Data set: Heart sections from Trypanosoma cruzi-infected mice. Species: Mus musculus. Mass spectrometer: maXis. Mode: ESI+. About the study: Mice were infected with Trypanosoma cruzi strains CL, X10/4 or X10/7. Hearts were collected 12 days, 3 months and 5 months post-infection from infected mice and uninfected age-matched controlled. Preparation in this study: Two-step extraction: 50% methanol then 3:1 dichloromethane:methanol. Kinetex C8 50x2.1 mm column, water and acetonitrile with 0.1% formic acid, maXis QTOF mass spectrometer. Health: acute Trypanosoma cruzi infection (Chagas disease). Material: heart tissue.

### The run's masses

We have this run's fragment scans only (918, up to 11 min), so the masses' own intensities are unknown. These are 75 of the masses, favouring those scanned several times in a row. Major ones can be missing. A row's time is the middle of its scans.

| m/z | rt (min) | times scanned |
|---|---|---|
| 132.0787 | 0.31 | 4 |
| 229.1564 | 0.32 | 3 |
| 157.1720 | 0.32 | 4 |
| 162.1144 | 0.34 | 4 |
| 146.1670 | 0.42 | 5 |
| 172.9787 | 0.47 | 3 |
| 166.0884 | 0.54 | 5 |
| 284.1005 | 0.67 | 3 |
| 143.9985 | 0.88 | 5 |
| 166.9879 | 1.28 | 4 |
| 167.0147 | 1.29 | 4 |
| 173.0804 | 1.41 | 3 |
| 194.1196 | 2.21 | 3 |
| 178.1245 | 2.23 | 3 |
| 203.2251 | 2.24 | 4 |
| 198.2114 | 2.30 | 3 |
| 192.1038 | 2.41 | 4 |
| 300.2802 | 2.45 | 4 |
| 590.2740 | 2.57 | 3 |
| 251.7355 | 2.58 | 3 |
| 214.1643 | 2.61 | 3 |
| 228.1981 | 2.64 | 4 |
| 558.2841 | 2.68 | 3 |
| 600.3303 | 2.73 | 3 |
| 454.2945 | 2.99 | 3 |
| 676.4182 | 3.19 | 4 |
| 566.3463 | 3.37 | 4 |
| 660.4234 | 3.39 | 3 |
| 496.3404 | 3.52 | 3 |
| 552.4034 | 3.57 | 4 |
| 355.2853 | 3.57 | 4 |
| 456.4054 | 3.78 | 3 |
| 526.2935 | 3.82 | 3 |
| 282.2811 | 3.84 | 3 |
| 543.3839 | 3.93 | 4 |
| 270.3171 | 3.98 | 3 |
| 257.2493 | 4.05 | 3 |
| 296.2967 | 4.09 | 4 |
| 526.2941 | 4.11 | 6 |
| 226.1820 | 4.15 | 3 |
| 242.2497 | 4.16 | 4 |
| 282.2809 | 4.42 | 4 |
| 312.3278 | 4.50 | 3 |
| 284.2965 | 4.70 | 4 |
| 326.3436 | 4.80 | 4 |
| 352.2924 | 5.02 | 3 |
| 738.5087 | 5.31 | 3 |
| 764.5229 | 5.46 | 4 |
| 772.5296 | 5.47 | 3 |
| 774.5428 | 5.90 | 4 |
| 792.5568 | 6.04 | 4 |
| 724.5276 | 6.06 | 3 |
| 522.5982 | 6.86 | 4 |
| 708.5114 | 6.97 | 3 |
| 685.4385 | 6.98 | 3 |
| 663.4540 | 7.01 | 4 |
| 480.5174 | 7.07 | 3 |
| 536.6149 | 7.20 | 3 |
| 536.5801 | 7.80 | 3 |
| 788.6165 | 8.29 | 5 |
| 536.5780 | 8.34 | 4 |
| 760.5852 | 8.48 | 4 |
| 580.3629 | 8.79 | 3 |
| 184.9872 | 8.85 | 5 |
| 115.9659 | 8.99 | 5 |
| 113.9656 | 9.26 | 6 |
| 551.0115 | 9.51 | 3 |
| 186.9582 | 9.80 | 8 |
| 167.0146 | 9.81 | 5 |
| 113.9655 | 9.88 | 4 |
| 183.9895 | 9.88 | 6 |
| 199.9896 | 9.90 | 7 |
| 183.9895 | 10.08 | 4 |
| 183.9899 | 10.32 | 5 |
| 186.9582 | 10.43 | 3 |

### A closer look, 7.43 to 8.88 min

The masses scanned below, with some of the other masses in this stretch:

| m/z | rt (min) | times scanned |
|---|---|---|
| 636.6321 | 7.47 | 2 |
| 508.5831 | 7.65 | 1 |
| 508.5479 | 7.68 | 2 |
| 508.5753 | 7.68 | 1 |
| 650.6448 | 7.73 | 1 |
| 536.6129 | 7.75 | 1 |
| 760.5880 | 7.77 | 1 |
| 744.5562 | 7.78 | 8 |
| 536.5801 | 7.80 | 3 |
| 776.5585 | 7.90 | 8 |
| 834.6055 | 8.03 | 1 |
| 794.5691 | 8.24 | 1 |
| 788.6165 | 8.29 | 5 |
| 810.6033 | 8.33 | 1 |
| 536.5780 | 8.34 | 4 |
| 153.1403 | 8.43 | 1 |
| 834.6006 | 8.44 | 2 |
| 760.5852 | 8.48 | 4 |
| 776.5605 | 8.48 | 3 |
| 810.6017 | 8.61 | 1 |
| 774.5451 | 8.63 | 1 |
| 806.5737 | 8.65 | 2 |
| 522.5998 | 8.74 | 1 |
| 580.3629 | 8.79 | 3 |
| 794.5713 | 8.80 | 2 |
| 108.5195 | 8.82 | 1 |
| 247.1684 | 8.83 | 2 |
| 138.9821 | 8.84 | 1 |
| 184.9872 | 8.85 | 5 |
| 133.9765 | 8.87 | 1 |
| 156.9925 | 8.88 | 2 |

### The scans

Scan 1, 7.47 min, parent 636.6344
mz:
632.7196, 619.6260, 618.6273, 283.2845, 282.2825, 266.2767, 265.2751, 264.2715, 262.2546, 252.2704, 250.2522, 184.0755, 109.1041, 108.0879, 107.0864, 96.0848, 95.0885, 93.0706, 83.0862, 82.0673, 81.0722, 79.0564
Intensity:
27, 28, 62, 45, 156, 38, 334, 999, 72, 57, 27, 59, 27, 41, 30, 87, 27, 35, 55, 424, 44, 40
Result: A weak lead: Cer 41:1;O2, C41H81NO3, [M+H]+.
Annotated peaks: 83.0862 C6H11+ | 252.2704 C17H34N+ | 262.2546 C18H32N+ | 264.2715 C18H34N+ | 282.2825 C18H36NO+

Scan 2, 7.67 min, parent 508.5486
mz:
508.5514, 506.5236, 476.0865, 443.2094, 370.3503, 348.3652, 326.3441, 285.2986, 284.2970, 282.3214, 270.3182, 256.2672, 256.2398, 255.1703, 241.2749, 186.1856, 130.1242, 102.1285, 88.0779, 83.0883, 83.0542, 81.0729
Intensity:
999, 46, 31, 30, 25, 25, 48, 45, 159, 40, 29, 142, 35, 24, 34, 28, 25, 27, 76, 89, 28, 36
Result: Best ion formula, uncertain: C34H70NO+. A better scan would help confirm this.

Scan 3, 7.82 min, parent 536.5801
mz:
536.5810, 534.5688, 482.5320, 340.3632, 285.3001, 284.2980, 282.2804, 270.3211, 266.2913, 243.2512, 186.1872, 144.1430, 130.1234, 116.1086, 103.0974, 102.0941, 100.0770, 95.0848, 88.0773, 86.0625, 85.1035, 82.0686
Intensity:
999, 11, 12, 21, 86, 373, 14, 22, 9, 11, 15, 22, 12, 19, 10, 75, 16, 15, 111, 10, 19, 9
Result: [M+H]+ of C36H73NO; a weak lead is N-octadecyloctadecanamide, CCCCCCCCCCCCCCCCCCNC(=O)CCCCCCCCCCCCCCCCC or something close to it.
Annotated peaks: 88.0773 C4H10NO+ | 100.0770 C5H10NO+ | 116.1086 C6H14NO+ | 186.1872 C11H24NO+ | 284.2980 C18H38NO+ | 536.5810 precursor

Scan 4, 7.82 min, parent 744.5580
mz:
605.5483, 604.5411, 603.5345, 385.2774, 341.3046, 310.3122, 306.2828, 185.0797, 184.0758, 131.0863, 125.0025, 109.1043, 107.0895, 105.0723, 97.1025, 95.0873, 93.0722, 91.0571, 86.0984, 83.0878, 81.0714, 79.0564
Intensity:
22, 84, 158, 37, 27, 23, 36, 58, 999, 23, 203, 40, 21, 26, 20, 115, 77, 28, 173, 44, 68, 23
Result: Composition C41H79NO8P+; not identified further. Class: Glycerophospholipids. A better scan would help confirm this.
Annotated peaks: 81.0714 C6H9+ | 95.0873 C7H11+ | 184.0758 C12H10NO+ | 603.5345 C39H71O4+ (C2H8NO4P lost) | 604.5411 C35H75NO4P+ (C6H4O4 lost)

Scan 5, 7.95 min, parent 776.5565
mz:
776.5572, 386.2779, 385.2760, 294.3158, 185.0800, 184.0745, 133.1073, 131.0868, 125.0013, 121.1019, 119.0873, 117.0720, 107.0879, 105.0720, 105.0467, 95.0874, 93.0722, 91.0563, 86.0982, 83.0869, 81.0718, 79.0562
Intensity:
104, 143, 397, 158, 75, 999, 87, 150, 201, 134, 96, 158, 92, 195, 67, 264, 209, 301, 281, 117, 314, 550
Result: Best ion formula, uncertain: C45H79NO7P+.
Annotated peaks: 83.0869 C6H11+ | 86.0982 C5H12N+ | 119.0873 C9H11+ | 121.1019 C9H13+ | 131.0868 C10H11+ | 294.3158 C20H40N+ | 776.5572 precursor

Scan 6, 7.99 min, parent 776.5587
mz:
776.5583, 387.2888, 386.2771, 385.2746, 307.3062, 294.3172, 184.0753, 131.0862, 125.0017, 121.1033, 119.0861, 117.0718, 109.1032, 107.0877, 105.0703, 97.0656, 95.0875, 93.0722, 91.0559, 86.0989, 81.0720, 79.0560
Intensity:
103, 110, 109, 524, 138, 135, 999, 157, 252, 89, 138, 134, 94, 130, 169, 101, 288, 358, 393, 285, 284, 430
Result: Best ion formula, uncertain: C45H79NO7P+.
Annotated peaks: 79.0560 C6H7+ | 91.0559 C7H7+ | 97.0656 C6H9O+ | 105.0703 C8H9+ | 119.0861 C9H11+ | 131.0862 C10H11+ | 294.3172 C20H40N+ | 387.2888 C25H39O3+ | 776.5583 precursor

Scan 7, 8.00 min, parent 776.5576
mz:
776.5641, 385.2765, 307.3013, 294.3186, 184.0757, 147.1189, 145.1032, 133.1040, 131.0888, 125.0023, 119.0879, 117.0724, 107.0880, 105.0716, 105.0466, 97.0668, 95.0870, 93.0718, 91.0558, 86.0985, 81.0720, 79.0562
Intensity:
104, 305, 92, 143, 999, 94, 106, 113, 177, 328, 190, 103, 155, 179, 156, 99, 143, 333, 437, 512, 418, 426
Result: Best ion formula, uncertain: C45H79NO7P+.
Annotated peaks: 91.0558 C7H7+ | 95.0870 C7H11+ | 105.0716 C8H9+ | 184.0757 C12H10NO+ | 294.3186 C20H40N+ | 307.3013 C21H39O+ | 385.2765 C25H37O3+ | 776.5641 precursor

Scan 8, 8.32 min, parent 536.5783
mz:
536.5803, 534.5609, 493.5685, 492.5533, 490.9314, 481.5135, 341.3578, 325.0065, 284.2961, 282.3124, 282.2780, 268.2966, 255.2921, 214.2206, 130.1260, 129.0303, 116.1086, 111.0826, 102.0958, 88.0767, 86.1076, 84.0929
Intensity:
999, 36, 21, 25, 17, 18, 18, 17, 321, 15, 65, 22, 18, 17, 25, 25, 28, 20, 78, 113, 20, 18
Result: Ion C36H74NO+, likely [M+H]+ of C36H73NO; structure open.
Annotated peaks: 88.0767 C4H10NO+ | 116.1086 C6H14NO+ | 282.2780 C18H36NO+ | 284.2961 C18H38NO+ | 492.5533 C34H70N+ (C2H4O lost) | 493.5685 C35H73+ (HNCO lost) | 536.5803 precursor
Chance of each structure for C36H73NO [M+H]+: N-octadecyloctadecanamide, CCCCCCCCCCCCCCCCCCNC(=O)CCCCCCCCCCCCCCCCC (0.39) | not listed (0.61)

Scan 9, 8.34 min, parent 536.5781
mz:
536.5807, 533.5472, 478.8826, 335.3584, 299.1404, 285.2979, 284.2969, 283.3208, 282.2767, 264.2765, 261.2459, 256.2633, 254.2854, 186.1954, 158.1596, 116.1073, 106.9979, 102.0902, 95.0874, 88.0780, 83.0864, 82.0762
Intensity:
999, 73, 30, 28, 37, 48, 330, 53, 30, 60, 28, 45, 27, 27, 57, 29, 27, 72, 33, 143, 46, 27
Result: [M+H]+ of C36H73NO; a weak lead is N-octadecyloctadecanamide, CCCCCCCCCCCCCCCCCCNC(=O)CCCCCCCCCCCCCCCCC or something close to it.

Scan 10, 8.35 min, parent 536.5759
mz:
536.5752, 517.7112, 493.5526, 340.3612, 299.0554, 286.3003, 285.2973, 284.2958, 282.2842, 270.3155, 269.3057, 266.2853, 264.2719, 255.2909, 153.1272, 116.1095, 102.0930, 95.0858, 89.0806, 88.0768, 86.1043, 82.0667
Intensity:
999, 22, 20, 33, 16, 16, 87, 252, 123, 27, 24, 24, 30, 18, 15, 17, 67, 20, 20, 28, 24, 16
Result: [M+H]+ of C36H73NO; a weak lead is N-octadecyloctadecanamide, CCCCCCCCCCCCCCCCCCNC(=O)CCCCCCCCCCCCCCCCC or something close to it.
Annotated peaks: 82.0667 C5H8N+ | 88.0768 C4H10NO+ | 95.0858 C7H11+ | 102.0930 C5H12NO+ | 153.1272 C10H17O+ | 266.2853 C18H36N+ | 270.3155 C18H40N+ | 284.2958 C18H38NO+ | 340.3612 C22H46NO+ (C14H28 lost) | 536.5752 precursor

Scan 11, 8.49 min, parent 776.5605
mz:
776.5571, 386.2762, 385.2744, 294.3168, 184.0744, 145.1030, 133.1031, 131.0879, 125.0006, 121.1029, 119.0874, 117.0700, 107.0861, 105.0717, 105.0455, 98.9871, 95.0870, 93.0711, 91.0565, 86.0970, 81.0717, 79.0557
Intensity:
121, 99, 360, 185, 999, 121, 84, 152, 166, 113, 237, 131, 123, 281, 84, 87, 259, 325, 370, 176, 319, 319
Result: Composition C45H79NO7P+; not identified further. A better scan would help confirm this.
Annotated peaks: 79.0557 C6H7+ | 81.0717 C6H9+ | 86.0970 C5H12N+ | 93.0711 C7H9+ | 95.0870 C7H11+ | 105.0717 C8H9+ | 107.0861 C8H11+ | 117.0700 C9H9+ | 121.1029 C9H13+ | 145.1030 C11H13+ | 294.3168 C20H40N+ | 776.5571 precursor

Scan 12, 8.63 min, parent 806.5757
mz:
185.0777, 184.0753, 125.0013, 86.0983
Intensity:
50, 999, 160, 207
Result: A weak lead: PC 38:6, C46H80NO8P, [M+H]+. A better scan would help confirm this.

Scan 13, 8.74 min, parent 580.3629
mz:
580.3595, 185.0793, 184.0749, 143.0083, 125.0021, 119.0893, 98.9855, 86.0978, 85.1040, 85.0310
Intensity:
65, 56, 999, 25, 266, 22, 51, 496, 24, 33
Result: Ion C28H55NO9P+, likely [M+H]+ of C28H54NO9P; structure open.
Annotated peaks: 86.0978 C5H12N+ | 98.9855 H4O4P+ | 580.3595 precursor

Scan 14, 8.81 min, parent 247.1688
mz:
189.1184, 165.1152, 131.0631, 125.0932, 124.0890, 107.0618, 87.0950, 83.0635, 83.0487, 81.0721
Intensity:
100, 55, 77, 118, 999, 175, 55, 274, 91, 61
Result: Composition C12H19N6+; not identified further. A better scan would help confirm this. Much of the strong signal is not assigned to this ion.

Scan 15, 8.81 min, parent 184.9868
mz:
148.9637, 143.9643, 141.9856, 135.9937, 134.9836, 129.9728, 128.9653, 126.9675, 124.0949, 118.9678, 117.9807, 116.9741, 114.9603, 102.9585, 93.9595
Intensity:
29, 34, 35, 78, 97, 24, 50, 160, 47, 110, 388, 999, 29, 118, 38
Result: Reads as inorganic or metal-containing ion.

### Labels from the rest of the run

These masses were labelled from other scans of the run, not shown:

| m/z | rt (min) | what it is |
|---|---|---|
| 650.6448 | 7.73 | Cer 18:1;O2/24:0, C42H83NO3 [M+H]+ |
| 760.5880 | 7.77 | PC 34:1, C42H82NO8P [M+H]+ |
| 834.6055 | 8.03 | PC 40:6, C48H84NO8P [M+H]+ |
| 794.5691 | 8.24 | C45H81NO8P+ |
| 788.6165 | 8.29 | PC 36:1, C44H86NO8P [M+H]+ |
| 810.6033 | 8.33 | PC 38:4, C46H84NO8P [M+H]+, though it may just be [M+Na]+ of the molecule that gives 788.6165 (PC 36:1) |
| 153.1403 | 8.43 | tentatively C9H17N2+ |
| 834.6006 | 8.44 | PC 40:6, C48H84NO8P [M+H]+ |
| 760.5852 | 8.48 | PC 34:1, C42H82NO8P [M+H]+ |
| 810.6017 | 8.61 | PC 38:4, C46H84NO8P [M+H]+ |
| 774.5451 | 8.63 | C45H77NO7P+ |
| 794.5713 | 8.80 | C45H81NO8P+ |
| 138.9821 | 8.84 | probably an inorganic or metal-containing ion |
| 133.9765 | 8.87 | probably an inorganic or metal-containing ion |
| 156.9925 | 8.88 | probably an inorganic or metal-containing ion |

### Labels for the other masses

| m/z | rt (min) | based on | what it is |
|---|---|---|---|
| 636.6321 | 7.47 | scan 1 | tentatively Cer 41:1;O2, C41H81NO3 [M+H]+ |
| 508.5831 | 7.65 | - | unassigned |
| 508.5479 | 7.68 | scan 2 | tentatively C34H70NO+ |
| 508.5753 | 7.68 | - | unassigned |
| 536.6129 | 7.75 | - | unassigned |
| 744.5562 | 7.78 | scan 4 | probably C41H79NO8P+ |
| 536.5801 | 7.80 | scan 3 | tentatively N-octadecyloctadecanamide or an isomer, C36H73NO [M+H]+, usually a lab contaminant |
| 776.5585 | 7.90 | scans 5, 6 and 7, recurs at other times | tentatively C45H79NO7P+ (perhaps background, or a peak's tail) |
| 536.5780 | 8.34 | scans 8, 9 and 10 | tentatively N-octadecyloctadecanamide or an isomer, C36H73NO [M+H]+, usually a lab contaminant |
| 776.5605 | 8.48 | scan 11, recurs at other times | probably C45H79NO7P+ (perhaps background, or a peak's tail) |
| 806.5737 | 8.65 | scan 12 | tentatively PC 38:6, C46H80NO8P [M+H]+ |
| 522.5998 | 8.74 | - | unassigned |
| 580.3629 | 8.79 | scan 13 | probably C28H54NO9P [M+H]+ |
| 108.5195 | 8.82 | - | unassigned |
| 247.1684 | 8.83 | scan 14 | probably C12H19N6+ (the spectrum may be mixed) |
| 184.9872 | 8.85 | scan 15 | probably an inorganic or metal-containing ion |